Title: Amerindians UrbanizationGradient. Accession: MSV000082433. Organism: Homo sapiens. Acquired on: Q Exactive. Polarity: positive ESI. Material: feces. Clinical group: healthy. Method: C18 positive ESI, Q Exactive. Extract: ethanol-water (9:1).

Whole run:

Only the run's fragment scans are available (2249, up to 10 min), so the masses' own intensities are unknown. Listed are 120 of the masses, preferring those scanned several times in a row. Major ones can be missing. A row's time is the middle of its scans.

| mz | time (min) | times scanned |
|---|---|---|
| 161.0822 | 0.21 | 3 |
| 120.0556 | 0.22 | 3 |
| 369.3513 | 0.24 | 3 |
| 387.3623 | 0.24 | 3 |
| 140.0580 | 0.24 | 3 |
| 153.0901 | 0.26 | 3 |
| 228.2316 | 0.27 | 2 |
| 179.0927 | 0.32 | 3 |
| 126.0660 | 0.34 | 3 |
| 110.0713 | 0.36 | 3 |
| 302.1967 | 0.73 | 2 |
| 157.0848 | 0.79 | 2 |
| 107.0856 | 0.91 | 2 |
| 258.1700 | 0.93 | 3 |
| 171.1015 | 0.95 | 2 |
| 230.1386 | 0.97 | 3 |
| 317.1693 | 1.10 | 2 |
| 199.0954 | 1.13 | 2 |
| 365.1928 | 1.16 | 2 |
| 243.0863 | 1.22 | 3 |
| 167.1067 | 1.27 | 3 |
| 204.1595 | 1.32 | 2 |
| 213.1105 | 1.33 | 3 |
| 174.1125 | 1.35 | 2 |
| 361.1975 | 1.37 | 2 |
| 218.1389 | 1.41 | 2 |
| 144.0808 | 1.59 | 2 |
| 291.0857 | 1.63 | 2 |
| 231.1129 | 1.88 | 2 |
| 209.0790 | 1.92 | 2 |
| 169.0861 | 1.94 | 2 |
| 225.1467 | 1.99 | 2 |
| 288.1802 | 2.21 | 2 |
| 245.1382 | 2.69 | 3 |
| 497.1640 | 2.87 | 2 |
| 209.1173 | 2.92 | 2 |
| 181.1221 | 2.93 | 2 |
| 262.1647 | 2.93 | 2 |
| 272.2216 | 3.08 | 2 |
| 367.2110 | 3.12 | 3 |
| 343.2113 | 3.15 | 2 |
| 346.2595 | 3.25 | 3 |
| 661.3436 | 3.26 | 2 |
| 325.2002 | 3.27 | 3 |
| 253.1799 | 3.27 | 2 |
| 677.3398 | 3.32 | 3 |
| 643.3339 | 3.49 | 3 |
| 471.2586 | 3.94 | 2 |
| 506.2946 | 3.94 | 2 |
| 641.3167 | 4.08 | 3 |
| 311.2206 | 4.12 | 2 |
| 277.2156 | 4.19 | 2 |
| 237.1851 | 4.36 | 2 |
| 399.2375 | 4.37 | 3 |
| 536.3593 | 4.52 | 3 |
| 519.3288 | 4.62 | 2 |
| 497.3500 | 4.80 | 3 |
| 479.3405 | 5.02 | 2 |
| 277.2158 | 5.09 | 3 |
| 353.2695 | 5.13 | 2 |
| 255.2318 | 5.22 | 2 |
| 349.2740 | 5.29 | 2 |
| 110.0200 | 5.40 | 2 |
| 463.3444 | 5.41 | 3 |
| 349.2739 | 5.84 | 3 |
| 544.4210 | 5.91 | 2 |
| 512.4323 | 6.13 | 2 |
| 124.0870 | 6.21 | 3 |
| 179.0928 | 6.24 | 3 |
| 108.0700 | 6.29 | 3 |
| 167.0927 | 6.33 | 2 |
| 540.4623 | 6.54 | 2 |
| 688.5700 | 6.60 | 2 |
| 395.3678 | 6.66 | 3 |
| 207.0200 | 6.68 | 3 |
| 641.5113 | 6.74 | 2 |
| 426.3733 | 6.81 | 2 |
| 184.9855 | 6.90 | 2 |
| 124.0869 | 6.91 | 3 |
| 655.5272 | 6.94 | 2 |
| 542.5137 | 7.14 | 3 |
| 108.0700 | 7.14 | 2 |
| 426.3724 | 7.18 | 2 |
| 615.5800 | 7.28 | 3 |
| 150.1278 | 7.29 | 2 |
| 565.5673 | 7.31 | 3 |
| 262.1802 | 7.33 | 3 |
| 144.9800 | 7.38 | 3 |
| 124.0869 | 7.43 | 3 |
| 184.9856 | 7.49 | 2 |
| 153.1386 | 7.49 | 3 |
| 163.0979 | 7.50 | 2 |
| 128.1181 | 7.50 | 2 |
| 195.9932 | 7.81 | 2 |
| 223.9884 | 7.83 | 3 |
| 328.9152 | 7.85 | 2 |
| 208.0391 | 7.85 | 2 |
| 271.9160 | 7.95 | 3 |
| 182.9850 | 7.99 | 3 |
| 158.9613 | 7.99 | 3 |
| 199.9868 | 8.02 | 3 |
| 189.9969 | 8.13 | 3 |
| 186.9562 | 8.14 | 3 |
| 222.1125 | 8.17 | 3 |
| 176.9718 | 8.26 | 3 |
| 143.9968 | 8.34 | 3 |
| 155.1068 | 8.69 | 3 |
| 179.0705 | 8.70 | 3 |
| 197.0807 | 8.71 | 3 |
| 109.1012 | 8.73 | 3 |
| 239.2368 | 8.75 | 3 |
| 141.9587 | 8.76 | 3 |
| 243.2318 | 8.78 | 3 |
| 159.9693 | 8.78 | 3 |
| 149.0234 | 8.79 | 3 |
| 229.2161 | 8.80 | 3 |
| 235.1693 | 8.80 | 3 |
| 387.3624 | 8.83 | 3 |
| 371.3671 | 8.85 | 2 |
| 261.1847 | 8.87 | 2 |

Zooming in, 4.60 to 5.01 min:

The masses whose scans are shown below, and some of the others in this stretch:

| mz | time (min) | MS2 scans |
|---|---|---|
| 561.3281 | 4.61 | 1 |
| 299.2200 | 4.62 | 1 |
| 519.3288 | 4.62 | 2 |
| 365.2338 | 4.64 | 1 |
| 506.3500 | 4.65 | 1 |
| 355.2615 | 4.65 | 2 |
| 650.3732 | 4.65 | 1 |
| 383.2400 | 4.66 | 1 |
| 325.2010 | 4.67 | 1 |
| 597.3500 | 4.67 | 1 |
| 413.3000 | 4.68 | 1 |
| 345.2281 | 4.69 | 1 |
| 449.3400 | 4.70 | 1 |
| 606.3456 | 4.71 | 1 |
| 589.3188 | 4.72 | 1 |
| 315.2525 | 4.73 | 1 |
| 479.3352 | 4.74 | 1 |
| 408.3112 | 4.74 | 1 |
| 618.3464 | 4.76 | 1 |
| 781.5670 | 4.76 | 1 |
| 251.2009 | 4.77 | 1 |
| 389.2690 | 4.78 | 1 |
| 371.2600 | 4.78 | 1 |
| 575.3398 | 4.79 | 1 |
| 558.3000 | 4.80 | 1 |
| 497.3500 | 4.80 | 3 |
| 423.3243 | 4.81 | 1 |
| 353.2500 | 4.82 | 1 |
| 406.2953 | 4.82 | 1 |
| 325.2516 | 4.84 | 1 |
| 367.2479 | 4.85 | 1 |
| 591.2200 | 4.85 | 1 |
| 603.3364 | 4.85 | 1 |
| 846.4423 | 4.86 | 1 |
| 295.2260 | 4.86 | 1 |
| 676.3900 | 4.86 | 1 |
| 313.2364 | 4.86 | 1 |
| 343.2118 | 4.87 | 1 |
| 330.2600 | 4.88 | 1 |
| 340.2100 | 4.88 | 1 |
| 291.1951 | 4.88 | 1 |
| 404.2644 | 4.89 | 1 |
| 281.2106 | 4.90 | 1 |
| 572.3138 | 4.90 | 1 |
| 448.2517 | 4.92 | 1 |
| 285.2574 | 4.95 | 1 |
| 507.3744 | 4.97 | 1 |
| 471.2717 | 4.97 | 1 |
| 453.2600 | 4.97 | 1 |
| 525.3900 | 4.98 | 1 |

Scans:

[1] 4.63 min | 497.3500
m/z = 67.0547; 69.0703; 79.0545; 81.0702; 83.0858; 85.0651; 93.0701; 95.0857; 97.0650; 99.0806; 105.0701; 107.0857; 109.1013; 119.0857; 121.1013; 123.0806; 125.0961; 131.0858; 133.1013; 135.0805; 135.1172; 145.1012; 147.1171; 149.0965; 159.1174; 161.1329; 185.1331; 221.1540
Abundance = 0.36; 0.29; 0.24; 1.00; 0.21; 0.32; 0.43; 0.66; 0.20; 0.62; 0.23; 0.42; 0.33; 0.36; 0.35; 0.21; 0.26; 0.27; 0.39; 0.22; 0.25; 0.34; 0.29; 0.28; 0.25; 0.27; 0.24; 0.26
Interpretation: C28H49O7+ fits the precursor's mass; [M+H]+ of C28H48O7. Structure not assigned.
Peaks: 67.0547 = C5H7+ | 69.0703 = C5H9+ | 79.0545 = C6H7+ | 81.0702 = C6H9+ | 83.0858 = C6H11+ | 85.0651 = C5H9O+ | 93.0701 = C7H9+ | 95.0857 = C7H11+ | 97.0650 = C6H9O+ | 99.0806 = C6H11O+ | 105.0701 = C8H9+ | 107.0857 = C8H11+ | 109.1013 = C8H13+ | 119.0857 = C9H11+ | 123.0806 = C8H11O+ | 125.0961 = C8H13O+ | 131.0858 = C10H11+ | 135.0805 = C9H11O+ | 135.1172 = C10H15+ | 145.1012 = C11H13+ | 147.1171 = C11H15+ | 149.0965 = C10H13O+ | 159.1174 = C12H15+ | 161.1329 = C12H17+ | 185.1331 = C14H17+ | 221.1540 = C14H21O2+

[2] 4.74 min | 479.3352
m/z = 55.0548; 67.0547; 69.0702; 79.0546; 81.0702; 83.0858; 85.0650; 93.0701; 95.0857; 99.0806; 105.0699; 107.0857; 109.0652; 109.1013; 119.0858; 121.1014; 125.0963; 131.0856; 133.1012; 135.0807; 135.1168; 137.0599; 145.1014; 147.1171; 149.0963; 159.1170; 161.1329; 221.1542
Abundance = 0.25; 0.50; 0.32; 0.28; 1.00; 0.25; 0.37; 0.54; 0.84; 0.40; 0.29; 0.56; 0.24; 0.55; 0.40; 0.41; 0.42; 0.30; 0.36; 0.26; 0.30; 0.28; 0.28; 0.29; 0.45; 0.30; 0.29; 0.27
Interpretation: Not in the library, but it fragments like Ergosta-7,24(28)-dien-6-one, 2,3,14,20,22-pentahydroxy-, (2beta,3beta,5beta,22R)- (C=C(CC(O)C(C)(O)C1CCC2(O)C3=CC(=O)C4CC(O)C(O)CC4(C)C3CCC12C)C(C)C) offset by +2.0157 = +H2. So [M+H]+ of C28H46O6. The formula is firmer than the structure.
Peaks: 55.0548 = C4H7+ | 67.0547 = C5H7+ | 69.0702 = C5H9+ | 79.0546 = C6H7+ | 81.0702 = C6H9+ | 83.0858 = C6H11+ | 93.0701 = C7H9+ | 95.0857 = C7H11+ | 99.0806 = C6H11O+ | 105.0699 = C8H9+ | 107.0857 = C8H11+ | 109.0652 = C7H9O+ | 109.1013 = C8H13+ | 119.0858 = C9H11+ | 125.0963 = C8H13O+ | 131.0856 = C10H11+ | 135.0807 = C9H11O+ | 135.1168 = C10H15+ | 145.1014 = C11H13+ | 147.1171 = C11H15+ | 149.0963 = C10H13O+ | 159.1170 = C12H15+ | 161.1329 = C12H17+

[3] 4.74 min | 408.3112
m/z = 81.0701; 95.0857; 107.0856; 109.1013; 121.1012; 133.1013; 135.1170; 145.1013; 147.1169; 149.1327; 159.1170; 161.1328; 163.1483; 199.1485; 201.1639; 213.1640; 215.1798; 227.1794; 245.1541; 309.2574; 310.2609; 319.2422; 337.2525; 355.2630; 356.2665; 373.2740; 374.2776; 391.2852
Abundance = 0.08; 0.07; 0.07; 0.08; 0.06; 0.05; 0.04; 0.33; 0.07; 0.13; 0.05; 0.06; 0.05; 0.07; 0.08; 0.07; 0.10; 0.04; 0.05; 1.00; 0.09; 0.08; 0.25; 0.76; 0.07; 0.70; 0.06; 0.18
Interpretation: C24H38O4, [M+NH4]+: 12-Ketolithocholic acid or an isomer (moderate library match). CC(CCC(=O)O)C1CCC2C3CCC4CC(O)CCC4(C)C3CC(=O)C12C.
Peaks: 81.0701 = C6H9+ | 95.0857 = C7H11+ | 107.0856 = C8H11+ | 109.1013 = C8H13+ | 135.1170 = C10H15+ | 145.1013 = C11H13+ | 147.1169 = C11H15+ | 149.1327 = C11H17+ | 159.1170 = C12H15+ | 161.1328 = C12H17+ | 163.1483 = C12H19+ | 199.1485 = C15H19+ | 201.1639 = C15H21+ | 213.1640 = C16H21+ | 215.1798 = C16H23+ | 309.2574 = C23H33+ | 337.2525 = C24H33O+ | 355.2630 = C24H35O2+ | 373.2740 = C24H37O3+ | 391.2852 = C24H39O4+

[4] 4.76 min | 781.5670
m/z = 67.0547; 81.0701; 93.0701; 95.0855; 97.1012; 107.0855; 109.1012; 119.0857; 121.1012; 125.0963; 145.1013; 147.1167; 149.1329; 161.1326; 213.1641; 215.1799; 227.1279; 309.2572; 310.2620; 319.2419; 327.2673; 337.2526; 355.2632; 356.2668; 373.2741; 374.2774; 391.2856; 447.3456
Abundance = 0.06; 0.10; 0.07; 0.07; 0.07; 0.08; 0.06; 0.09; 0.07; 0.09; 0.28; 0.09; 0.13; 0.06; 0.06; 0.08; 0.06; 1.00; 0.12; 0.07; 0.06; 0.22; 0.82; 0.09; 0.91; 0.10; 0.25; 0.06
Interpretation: Composition C48H77O8+; not identified further.
Peaks: 67.0547 = C5H7+ | 81.0701 = C6H9+ | 93.0701 = C7H9+ | 95.0855 = C7H11+ | 97.1012 = C7H13+ | 107.0855 = C8H11+ | 109.1012 = C8H13+ | 119.0857 = C9H11+ | 125.0963 = C8H13O+ | 145.1013 = C11H13+ | 147.1167 = C11H15+ | 149.1329 = C11H17+ | 161.1326 = C12H17+ | 213.1641 = C16H21+ | 215.1799 = C16H23+ | 227.1279 = C12H19O4+ | 309.2572 = C23H33+ | 319.2419 = C24H31+ | 327.2673 = C23H35O+ | 337.2526 = C24H33O+ | 355.2632 = C24H35O2+ | 373.2741 = C24H37O3+ | 391.2856 = C24H39O4+ | 447.3456 = C28H47O4+

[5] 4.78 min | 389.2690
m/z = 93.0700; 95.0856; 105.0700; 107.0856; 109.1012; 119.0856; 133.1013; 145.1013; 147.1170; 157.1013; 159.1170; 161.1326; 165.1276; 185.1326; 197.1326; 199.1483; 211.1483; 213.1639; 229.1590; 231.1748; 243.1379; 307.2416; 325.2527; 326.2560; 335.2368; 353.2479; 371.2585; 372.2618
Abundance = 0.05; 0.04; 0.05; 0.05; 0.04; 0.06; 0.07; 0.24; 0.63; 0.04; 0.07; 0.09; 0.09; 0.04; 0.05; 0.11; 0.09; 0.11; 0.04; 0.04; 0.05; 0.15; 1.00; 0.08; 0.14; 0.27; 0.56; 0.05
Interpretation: Composition C24H37O4+; not identified further.
Peaks: 93.0700 = C7H9+ | 95.0856 = C7H11+ | 105.0700 = C8H9+ | 107.0856 = C8H11+ | 109.1012 = C8H13+ | 119.0856 = C9H11+ | 145.1013 = C11H13+ | 147.1170 = C11H15+ | 159.1170 = C12H15+ | 161.1326 = C12H17+ | 165.1276 = C11H17O+ | 197.1326 = C15H17+ | 199.1483 = C15H19+ | 211.1483 = C16H19+ | 213.1639 = C16H21+ | 229.1590 = C16H21O+ | 243.1379 = C16H19O2+ | 307.2416 = C23H31+ | 325.2527 = C23H33O+ | 335.2368 = C24H31O+ | 353.2479 = C24H33O2+ | 371.2585 = C24H35O3+

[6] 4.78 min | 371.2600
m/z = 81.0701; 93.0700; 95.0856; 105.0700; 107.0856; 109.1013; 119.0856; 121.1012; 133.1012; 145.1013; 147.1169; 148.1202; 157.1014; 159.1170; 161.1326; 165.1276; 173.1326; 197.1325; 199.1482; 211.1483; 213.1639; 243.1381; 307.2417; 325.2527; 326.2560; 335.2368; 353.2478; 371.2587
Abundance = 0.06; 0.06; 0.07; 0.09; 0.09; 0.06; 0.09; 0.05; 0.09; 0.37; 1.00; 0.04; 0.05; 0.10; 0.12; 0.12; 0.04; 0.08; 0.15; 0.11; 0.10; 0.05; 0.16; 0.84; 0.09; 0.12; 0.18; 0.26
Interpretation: Composition C24H35O3+; not identified further.
Peaks: 81.0701 = C6H9+ | 93.0700 = C7H9+ | 95.0856 = C7H11+ | 105.0700 = C8H9+ | 107.0856 = C8H11+ | 109.1013 = C8H13+ | 119.0856 = C9H11+ | 145.1013 = C11H13+ | 147.1169 = C11H15+ | 157.1014 = C12H13+ | 159.1170 = C12H15+ | 161.1326 = C12H17+ | 165.1276 = C11H17O+ | 173.1326 = C13H17+ | 197.1325 = C15H17+ | 199.1482 = C15H19+ | 211.1483 = C16H19+ | 213.1639 = C16H21+ | 243.1381 = C16H19O2+ | 307.2417 = C23H31+ | 325.2527 = C23H33O+ | 335.2368 = C24H31O+ | 353.2478 = C24H33O2+ | 371.2587 = C24H35O3+ (precursor)

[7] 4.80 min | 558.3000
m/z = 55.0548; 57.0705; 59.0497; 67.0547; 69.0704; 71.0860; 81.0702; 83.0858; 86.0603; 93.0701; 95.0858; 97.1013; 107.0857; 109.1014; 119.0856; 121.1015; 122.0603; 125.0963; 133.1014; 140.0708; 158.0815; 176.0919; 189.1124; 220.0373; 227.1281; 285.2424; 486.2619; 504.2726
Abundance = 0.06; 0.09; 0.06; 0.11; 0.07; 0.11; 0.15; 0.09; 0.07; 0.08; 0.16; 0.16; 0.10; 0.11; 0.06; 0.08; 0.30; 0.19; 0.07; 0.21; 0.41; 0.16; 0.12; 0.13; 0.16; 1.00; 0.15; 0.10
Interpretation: Fragments with one fitting formula: 158.0815 C7H12NO3+, 140.0708 C7H10NO2+, 125.0963 C8H13O+, 122.0603 C7H8NO+, 119.0856 C9H11+, 109.1014 C8H13+, 107.0857 C8H11+, 97.1013 C7H13+, 95.0858 C7H11+, 93.0701 C7H9+, 86.0603 C4H8NO+, 83.0858 C6H11+, 81.0702 C6H9+, 71.0860 C5H11+, 69.0704 C5H9+, 67.0547 C5H7+, 59.0497 C3H7O+, 57.0705 C4H9+, 55.0548 C4H7+. Formula: undetermined. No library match.

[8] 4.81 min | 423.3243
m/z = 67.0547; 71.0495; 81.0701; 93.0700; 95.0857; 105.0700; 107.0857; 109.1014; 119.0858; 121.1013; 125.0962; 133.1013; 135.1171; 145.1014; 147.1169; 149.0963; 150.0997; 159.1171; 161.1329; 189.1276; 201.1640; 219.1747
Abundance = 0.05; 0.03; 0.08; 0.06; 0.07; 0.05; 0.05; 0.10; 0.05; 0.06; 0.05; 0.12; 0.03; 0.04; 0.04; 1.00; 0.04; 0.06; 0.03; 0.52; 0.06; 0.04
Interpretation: Composition C29H43O2+; not identified further.
Peaks: 67.0547 = C5H7+ | 81.0701 = C6H9+ | 93.0700 = C7H9+ | 95.0857 = C7H11+ | 105.0700 = C8H9+ | 107.0857 = C8H11+ | 109.1014 = C8H13+ | 119.0858 = C9H11+ | 125.0962 = C8H13O+ | 147.1169 = C11H15+ | 149.0963 = C10H13O+ | 159.1171 = C12H15+ | 189.1276 = C13H17O+ | 201.1640 = C15H21+

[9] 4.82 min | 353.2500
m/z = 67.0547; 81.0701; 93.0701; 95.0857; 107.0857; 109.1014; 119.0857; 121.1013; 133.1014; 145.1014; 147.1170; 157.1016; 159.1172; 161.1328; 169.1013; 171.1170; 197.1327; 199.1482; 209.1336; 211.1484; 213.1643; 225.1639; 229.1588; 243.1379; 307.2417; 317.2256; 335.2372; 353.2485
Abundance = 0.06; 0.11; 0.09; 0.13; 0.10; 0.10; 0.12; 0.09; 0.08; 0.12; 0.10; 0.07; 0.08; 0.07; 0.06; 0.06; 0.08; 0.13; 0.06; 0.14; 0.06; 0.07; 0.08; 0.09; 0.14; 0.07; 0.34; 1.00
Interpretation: Composition C24H33O2+; not identified further.
Peaks: 67.0547 = C5H7+ | 81.0701 = C6H9+ | 93.0701 = C7H9+ | 95.0857 = C7H11+ | 107.0857 = C8H11+ | 109.1014 = C8H13+ | 119.0857 = C9H11+ | 145.1014 = C11H13+ | 147.1170 = C11H15+ | 157.1016 = C12H13+ | 159.1172 = C12H15+ | 161.1328 = C12H17+ | 169.1013 = C13H13+ | 171.1170 = C13H15+ | 197.1327 = C15H17+ | 199.1482 = C15H19+ | 209.1336 = C16H17+ | 211.1484 = C16H19+ | 213.1643 = C16H21+ | 225.1639 = C17H21+ | 229.1588 = C16H21O+ | 243.1379 = C16H19O2+ | 307.2417 = C23H31+ | 317.2256 = C24H29+ | 335.2372 = C24H31O+ | 353.2485 = C24H33O2+ (precursor)

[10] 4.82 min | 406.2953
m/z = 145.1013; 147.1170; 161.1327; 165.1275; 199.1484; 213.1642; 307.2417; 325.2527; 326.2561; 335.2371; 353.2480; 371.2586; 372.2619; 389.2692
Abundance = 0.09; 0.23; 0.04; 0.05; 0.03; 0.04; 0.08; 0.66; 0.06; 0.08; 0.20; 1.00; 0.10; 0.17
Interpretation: Composition C24H40NO4+; not identified further. Class: Steroids and steroid derivatives.
Peaks: 145.1013 = C11H13+ | 147.1170 = C11H15+ | 165.1275 = C11H17O+ | 307.2417 = C23H31+ | 325.2527 = C23H33O+ | 335.2371 = C24H31O+ | 353.2480 = C24H33O2+ | 371.2586 = C24H35O3+ | 389.2692 = C24H37O4+

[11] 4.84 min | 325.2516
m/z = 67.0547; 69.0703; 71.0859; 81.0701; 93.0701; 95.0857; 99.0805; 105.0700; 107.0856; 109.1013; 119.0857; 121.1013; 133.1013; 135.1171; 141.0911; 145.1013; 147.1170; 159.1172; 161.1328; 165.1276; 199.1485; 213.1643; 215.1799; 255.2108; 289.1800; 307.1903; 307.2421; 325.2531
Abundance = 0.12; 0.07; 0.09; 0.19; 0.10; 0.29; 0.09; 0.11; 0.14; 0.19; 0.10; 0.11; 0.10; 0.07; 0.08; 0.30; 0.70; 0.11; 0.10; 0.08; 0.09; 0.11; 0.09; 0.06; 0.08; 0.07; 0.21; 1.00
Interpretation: Composition C23H33O+; not identified further.
Peaks: 67.0547 = C5H7+ | 69.0703 = C5H9+ | 71.0859 = C5H11+ | 81.0701 = C6H9+ | 93.0701 = C7H9+ | 95.0857 = C7H11+ | 99.0805 = C6H11O+ | 105.0700 = C8H9+ | 107.0856 = C8H11+ | 109.1013 = C8H13+ | 119.0857 = C9H11+ | 135.1171 = C10H15+ | 145.1013 = C11H13+ | 147.1170 = C11H15+ | 159.1172 = C12H15+ | 161.1328 = C12H17+ | 165.1276 = C11H17O+ | 199.1485 = C15H19+ | 213.1643 = C16H21+ | 215.1799 = C16H23+ | 255.2108 = C19H27+ | 307.2421 = C23H31+ | 325.2531 = C23H33O+ (precursor)

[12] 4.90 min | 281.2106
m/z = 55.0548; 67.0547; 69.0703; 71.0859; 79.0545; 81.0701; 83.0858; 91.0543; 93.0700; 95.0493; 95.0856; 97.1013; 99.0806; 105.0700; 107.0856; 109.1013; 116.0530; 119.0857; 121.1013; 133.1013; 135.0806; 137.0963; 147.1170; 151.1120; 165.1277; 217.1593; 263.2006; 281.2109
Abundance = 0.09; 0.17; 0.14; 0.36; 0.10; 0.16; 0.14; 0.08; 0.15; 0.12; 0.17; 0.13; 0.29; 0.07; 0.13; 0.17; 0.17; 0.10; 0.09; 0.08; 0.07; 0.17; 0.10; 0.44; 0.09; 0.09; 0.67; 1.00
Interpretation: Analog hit: FA 18:3;O | [M+H]+ | delta -14.0157 | -CH2. So [M+H]+ of C17H28O3. The link is tentative.
Peaks: 55.0548 = C4H7+ | 67.0547 = C5H7+ | 69.0703 = C5H9+ | 71.0859 = C5H11+ | 79.0545 = C6H7+ | 81.0701 = C6H9+ | 83.0858 = C6H11+ | 91.0543 = C7H7+ | 93.0700 = C7H9+ | 95.0493 = C6H7O+ | 95.0856 = C7H11+ | 97.1013 = C7H13+ | 99.0806 = C6H11O+ | 105.0700 = C8H9+ | 107.0856 = C8H11+ | 109.1013 = C8H13+ | 119.0857 = C9H11+ | 137.0963 = C9H13O+ | 147.1170 = C11H15+ | 151.1120 = C10H15O+ | 165.1277 = C11H17O+ | 263.2006 = C17H27O2+ | 281.2109 = C17H29O3+ (precursor)

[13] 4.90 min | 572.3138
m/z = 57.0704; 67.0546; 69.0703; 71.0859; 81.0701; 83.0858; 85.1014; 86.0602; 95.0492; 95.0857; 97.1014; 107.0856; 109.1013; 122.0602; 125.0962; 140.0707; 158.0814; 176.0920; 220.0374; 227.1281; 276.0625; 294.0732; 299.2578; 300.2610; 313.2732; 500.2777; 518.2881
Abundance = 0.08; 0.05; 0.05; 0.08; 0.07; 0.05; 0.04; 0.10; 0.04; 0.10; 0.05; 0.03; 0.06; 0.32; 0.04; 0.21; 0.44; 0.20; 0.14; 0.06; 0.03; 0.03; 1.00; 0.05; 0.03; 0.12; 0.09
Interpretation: Fragments with one fitting formula: 158.0814 C7H12NO3+, 109.1013 C8H13+, 97.1014 C7H13+, 95.0857 C7H11+, 86.0602 C4H8NO+, 83.0858 C6H11+, 81.0701 C6H9+, 71.0859 C5H11+, 57.0704 C4H9+. Tentative formulas, best first: C32H47NO6P+, score 0.21. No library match.

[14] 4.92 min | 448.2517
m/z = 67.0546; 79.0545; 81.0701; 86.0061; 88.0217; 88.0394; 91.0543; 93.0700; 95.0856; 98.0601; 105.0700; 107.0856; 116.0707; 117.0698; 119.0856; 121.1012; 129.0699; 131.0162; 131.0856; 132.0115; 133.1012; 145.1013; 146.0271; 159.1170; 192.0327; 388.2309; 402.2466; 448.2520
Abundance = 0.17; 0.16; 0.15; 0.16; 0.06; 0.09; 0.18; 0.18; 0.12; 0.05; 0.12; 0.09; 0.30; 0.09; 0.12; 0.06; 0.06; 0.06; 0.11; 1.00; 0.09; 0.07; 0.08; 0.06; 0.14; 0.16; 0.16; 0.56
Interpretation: Mass differences fit CH2O2 to 402.2466, C2H4O2 to 388.2309. Tentative formulas, best first: C25H38NO4S+, score 0.89. Top candidate: [M+H]+ of C25H37NO4S. Assuming C25H38NO4S+: fragment formulas: 402.2466 C24H36NO2S+, 388.2309 C23H34NO2S+, 192.0327 C6H10NO4S+, 159.1170 C12H15+, 146.0271 C5H8NO2S+, 145.1013 C11H13+, 132.0115 C4H6NO2S+, 131.0856 C10H11+, 131.0162 C5H7O2S+, 129.0699 C10H9+, 119.0856 C9H11+, 117.0698 C9H9+, 116.0707 C5H10NO2+, 107.0856 C8H11+, 105.0700 C8H9+, 98.0601 C5H8NO+, 95.0856 C7H11+, 93.0700 C7H9+, 91.0543 C7H7+, 88.0394 C3H6NO2+, 88.0217 C3H6NS+, 86.0061 C3H4NS+, 81.0701 C6H9+, 79.0545 C6H7+, 67.0546 C5H7+. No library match.

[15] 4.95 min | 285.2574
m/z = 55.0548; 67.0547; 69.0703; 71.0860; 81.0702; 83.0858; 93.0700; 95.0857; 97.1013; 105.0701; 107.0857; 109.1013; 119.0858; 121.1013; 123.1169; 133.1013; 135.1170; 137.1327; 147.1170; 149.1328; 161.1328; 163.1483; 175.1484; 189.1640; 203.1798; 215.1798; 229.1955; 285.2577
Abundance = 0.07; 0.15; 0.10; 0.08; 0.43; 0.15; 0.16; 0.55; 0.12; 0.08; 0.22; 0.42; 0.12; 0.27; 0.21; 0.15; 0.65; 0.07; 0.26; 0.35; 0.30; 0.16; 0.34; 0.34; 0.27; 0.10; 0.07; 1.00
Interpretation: Composition C21H33+; not identified further.
Candidates, with the chance of each: pregnanediol, CC(O)C1CCC2C3CCC4CC(O)CCC4(C)C3CCC12C as [M+H-2H2O]+ 0.46 | 5alpha-pregnene-3beta-ol, C=CC1CCC2C3CCC4CC(O)CCC4(C)C3CCC12C as [M+H-H2O]+ 0.04 | other 0.50
Peaks: 55.0548 = C4H7+ | 67.0547 = C5H7+ | 69.0703 = C5H9+ | 71.0860 = C5H11+ | 81.0702 = C6H9+ | 83.0858 = C6H11+ | 93.0700 = C7H9+ | 95.0857 = C7H11+ | 97.1013 = C7H13+ | 105.0701 = C8H9+ | 107.0857 = C8H11+ | 109.1013 = C8H13+ | 119.0858 = C9H11+ | 123.1169 = C9H15+ | 135.1170 = C10H15+ | 137.1327 = C10H17+ | 147.1170 = C11H15+ | 149.1328 = C11H17+ | 161.1328 = C12H17+ | 163.1483 = C12H19+ | 175.1484 = C13H19+ | 189.1640 = C14H21+ | 203.1798 = C15H23+ | 215.1798 = C16H23+ | 229.1955 = C17H25+ | 285.2577 = C21H33+ (precursor)

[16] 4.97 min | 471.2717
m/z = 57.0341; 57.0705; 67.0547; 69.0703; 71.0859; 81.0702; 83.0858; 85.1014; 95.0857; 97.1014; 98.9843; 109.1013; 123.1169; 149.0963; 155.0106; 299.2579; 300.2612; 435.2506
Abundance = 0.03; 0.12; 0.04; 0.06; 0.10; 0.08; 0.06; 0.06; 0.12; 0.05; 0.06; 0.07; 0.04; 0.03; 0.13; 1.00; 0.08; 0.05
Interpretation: Lipid LPG 15:0 (C21H43O9P, [M+H]+); chains and positions are not fixed.
Peaks: 57.0705 = C4H9+ | 67.0547 = C5H7+ | 69.0703 = C5H9+ | 71.0859 = C5H11+ | 81.0702 = C6H9+ | 83.0858 = C6H11+ | 85.1014 = C6H13+ | 95.0857 = C7H11+ | 97.1014 = C7H13+ | 98.9843 = H4O4P+ | 109.1013 = C8H13+ | 155.0106 = C3H8O5P+ | 299.2579 = C18H35O3+ | 435.2506 = C21H40O7P+

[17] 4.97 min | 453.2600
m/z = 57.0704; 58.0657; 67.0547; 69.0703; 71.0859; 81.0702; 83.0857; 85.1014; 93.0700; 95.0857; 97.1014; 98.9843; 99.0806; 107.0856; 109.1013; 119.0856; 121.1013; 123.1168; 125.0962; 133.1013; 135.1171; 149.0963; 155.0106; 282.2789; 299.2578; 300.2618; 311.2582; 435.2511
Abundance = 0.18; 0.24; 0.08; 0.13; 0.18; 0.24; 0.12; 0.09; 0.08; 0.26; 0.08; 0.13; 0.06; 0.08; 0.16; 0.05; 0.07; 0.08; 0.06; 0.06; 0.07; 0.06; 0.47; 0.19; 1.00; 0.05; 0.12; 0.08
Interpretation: Tentative composition C21H42O8P+. Class: Glycerophospholipids.
Peaks: 57.0704 = C4H9+ | 67.0547 = C5H7+ | 69.0703 = C5H9+ | 71.0859 = C5H11+ | 81.0702 = C6H9+ | 83.0857 = C6H11+ | 85.1014 = C6H13+ | 93.0700 = C7H9+ | 95.0857 = C7H11+ | 97.1014 = C7H13+ | 98.9843 = H4O4P+ | 99.0806 = C6H11O+ | 107.0856 = C8H11+ | 109.1013 = C8H13+ | 119.0856 = C9H11+ | 123.1168 = C9H15+ | 125.0962 = C8H13O+ | 135.1171 = C10H15+ | 149.0963 = C10H13O+ | 155.0106 = C3H8O5P+ | 299.2578 = C18H35O3+ | 311.2582 = C19H35O3+ | 435.2511 = C21H40O7P+

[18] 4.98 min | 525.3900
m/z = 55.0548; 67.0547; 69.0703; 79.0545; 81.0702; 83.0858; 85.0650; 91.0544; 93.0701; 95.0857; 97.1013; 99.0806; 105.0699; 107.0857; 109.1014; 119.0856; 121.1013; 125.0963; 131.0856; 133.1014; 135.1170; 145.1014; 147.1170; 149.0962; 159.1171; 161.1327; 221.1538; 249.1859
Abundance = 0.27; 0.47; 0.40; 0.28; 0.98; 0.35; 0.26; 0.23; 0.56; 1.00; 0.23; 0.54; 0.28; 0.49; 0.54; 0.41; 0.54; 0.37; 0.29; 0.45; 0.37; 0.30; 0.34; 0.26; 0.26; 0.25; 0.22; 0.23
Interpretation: Fragments with one fitting formula: 161.1327 C12H17+, 159.1171 C12H15+, 147.1170 C11H15+, 145.1014 C11H13+, 135.1170 C10H15+, 131.0856 C10H11+, 125.0963 C8H13O+, 119.0856 C9H11+, 109.1014 C8H13+, 107.0857 C8H11+, 105.0699 C8H9+, 99.0806 C6H11O+, 97.1013 C7H13+, 95.0857 C7H11+, 93.0701 C7H9+, 91.0544 C7H7+, 85.0650 C5H9O+, 83.0858 C6H11+, 81.0702 C6H9+, 79.0545 C6H7+, 69.0703 C5H9+, 67.0547 C5H7+, 55.0548 C4H7+. Commonly read as 91.0544 (benzyl or tropylium), though other structures fit. Tentative formulas, best first: C27H58O7P+, score 0.13. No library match.

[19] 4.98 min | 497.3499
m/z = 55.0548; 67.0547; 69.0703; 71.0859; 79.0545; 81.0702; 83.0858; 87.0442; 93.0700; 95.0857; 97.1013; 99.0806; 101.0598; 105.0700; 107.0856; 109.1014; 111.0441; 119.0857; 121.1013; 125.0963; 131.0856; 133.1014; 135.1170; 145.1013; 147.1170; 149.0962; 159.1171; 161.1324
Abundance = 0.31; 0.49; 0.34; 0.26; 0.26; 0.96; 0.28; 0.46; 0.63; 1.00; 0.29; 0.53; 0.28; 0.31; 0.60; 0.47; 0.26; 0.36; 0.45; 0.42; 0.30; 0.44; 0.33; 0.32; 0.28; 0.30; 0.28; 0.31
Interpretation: Tentative composition C28H49O7+. Another ion of the same compound would help confirm this.
Peaks: 55.0548 = C4H7+ | 67.0547 = C5H7+ | 69.0703 = C5H9+ | 71.0859 = C5H11+ | 79.0545 = C6H7+ | 81.0702 = C6H9+ | 83.0858 = C6H11+ | 87.0442 = C4H7O2+ | 93.0700 = C7H9+ | 95.0857 = C7H11+ | 97.1013 = C7H13+ | 99.0806 = C6H11O+ | 101.0598 = C5H9O2+ | 105.0700 = C8H9+ | 107.0856 = C8H11+ | 109.1014 = C8H13+ | 111.0441 = C6H7O2+ | 119.0857 = C9H11+ | 125.0963 = C8H13O+ | 131.0856 = C10H11+ | 135.1170 = C10H15+ | 145.1013 = C11H13+ | 147.1170 = C11H15+ | 149.0962 = C10H13O+ | 159.1171 = C12H15+ | 161.1324 = C12H17+

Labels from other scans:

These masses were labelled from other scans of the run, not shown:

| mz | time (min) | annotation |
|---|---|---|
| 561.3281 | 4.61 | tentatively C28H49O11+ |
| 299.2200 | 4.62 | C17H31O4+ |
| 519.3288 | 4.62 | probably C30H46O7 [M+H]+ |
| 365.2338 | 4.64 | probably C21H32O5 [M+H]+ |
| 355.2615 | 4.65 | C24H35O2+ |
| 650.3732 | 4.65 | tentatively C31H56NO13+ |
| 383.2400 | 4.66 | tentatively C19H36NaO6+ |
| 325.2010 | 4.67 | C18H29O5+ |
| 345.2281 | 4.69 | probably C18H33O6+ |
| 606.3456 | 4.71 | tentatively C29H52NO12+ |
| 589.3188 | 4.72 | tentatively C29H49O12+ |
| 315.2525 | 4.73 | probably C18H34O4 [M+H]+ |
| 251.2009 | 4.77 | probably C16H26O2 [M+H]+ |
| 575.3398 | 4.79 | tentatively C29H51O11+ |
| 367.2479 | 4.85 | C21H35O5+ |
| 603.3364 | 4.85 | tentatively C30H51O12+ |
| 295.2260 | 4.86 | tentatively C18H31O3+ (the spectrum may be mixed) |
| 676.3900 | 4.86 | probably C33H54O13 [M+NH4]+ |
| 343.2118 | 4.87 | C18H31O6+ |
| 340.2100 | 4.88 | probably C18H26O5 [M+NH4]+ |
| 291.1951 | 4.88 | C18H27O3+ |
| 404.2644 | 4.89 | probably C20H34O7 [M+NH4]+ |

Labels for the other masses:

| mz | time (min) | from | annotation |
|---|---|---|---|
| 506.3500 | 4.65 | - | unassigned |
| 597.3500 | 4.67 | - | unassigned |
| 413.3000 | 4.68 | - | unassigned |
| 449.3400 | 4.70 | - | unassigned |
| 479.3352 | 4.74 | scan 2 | probably C28H46O6 [M+H]+ |
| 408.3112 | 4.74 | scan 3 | tentatively 12-Ketolithocholic acid or an isomer, C24H38O4 [M+NH4]+ |
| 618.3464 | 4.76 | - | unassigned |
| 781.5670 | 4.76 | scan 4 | C48H77O8+ |
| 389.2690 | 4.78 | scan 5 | C24H37O4+ |
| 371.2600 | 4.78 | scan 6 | C24H35O3+ |
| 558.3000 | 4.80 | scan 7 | unassigned |
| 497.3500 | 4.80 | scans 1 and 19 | probably C28H48O7 [M+H]+ |
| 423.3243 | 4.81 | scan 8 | C29H43O2+ |
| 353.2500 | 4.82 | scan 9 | C24H33O2+ |
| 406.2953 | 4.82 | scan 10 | C24H40NO4+ |
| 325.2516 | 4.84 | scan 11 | C23H33O+ |
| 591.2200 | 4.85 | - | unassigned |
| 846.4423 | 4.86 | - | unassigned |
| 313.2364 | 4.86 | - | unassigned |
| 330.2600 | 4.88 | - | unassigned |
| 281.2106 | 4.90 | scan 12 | probably C17H28O3 [M+H]+ |
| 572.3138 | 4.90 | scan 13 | unassigned |
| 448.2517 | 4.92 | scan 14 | unassigned |
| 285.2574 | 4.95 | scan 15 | C21H33+ |
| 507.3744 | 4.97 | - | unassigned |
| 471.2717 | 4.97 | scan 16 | LPG 15:0, C21H43O9P [M+H]+ |
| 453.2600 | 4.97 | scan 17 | tentatively C21H42O8P+ |
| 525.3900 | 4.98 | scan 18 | unassigned |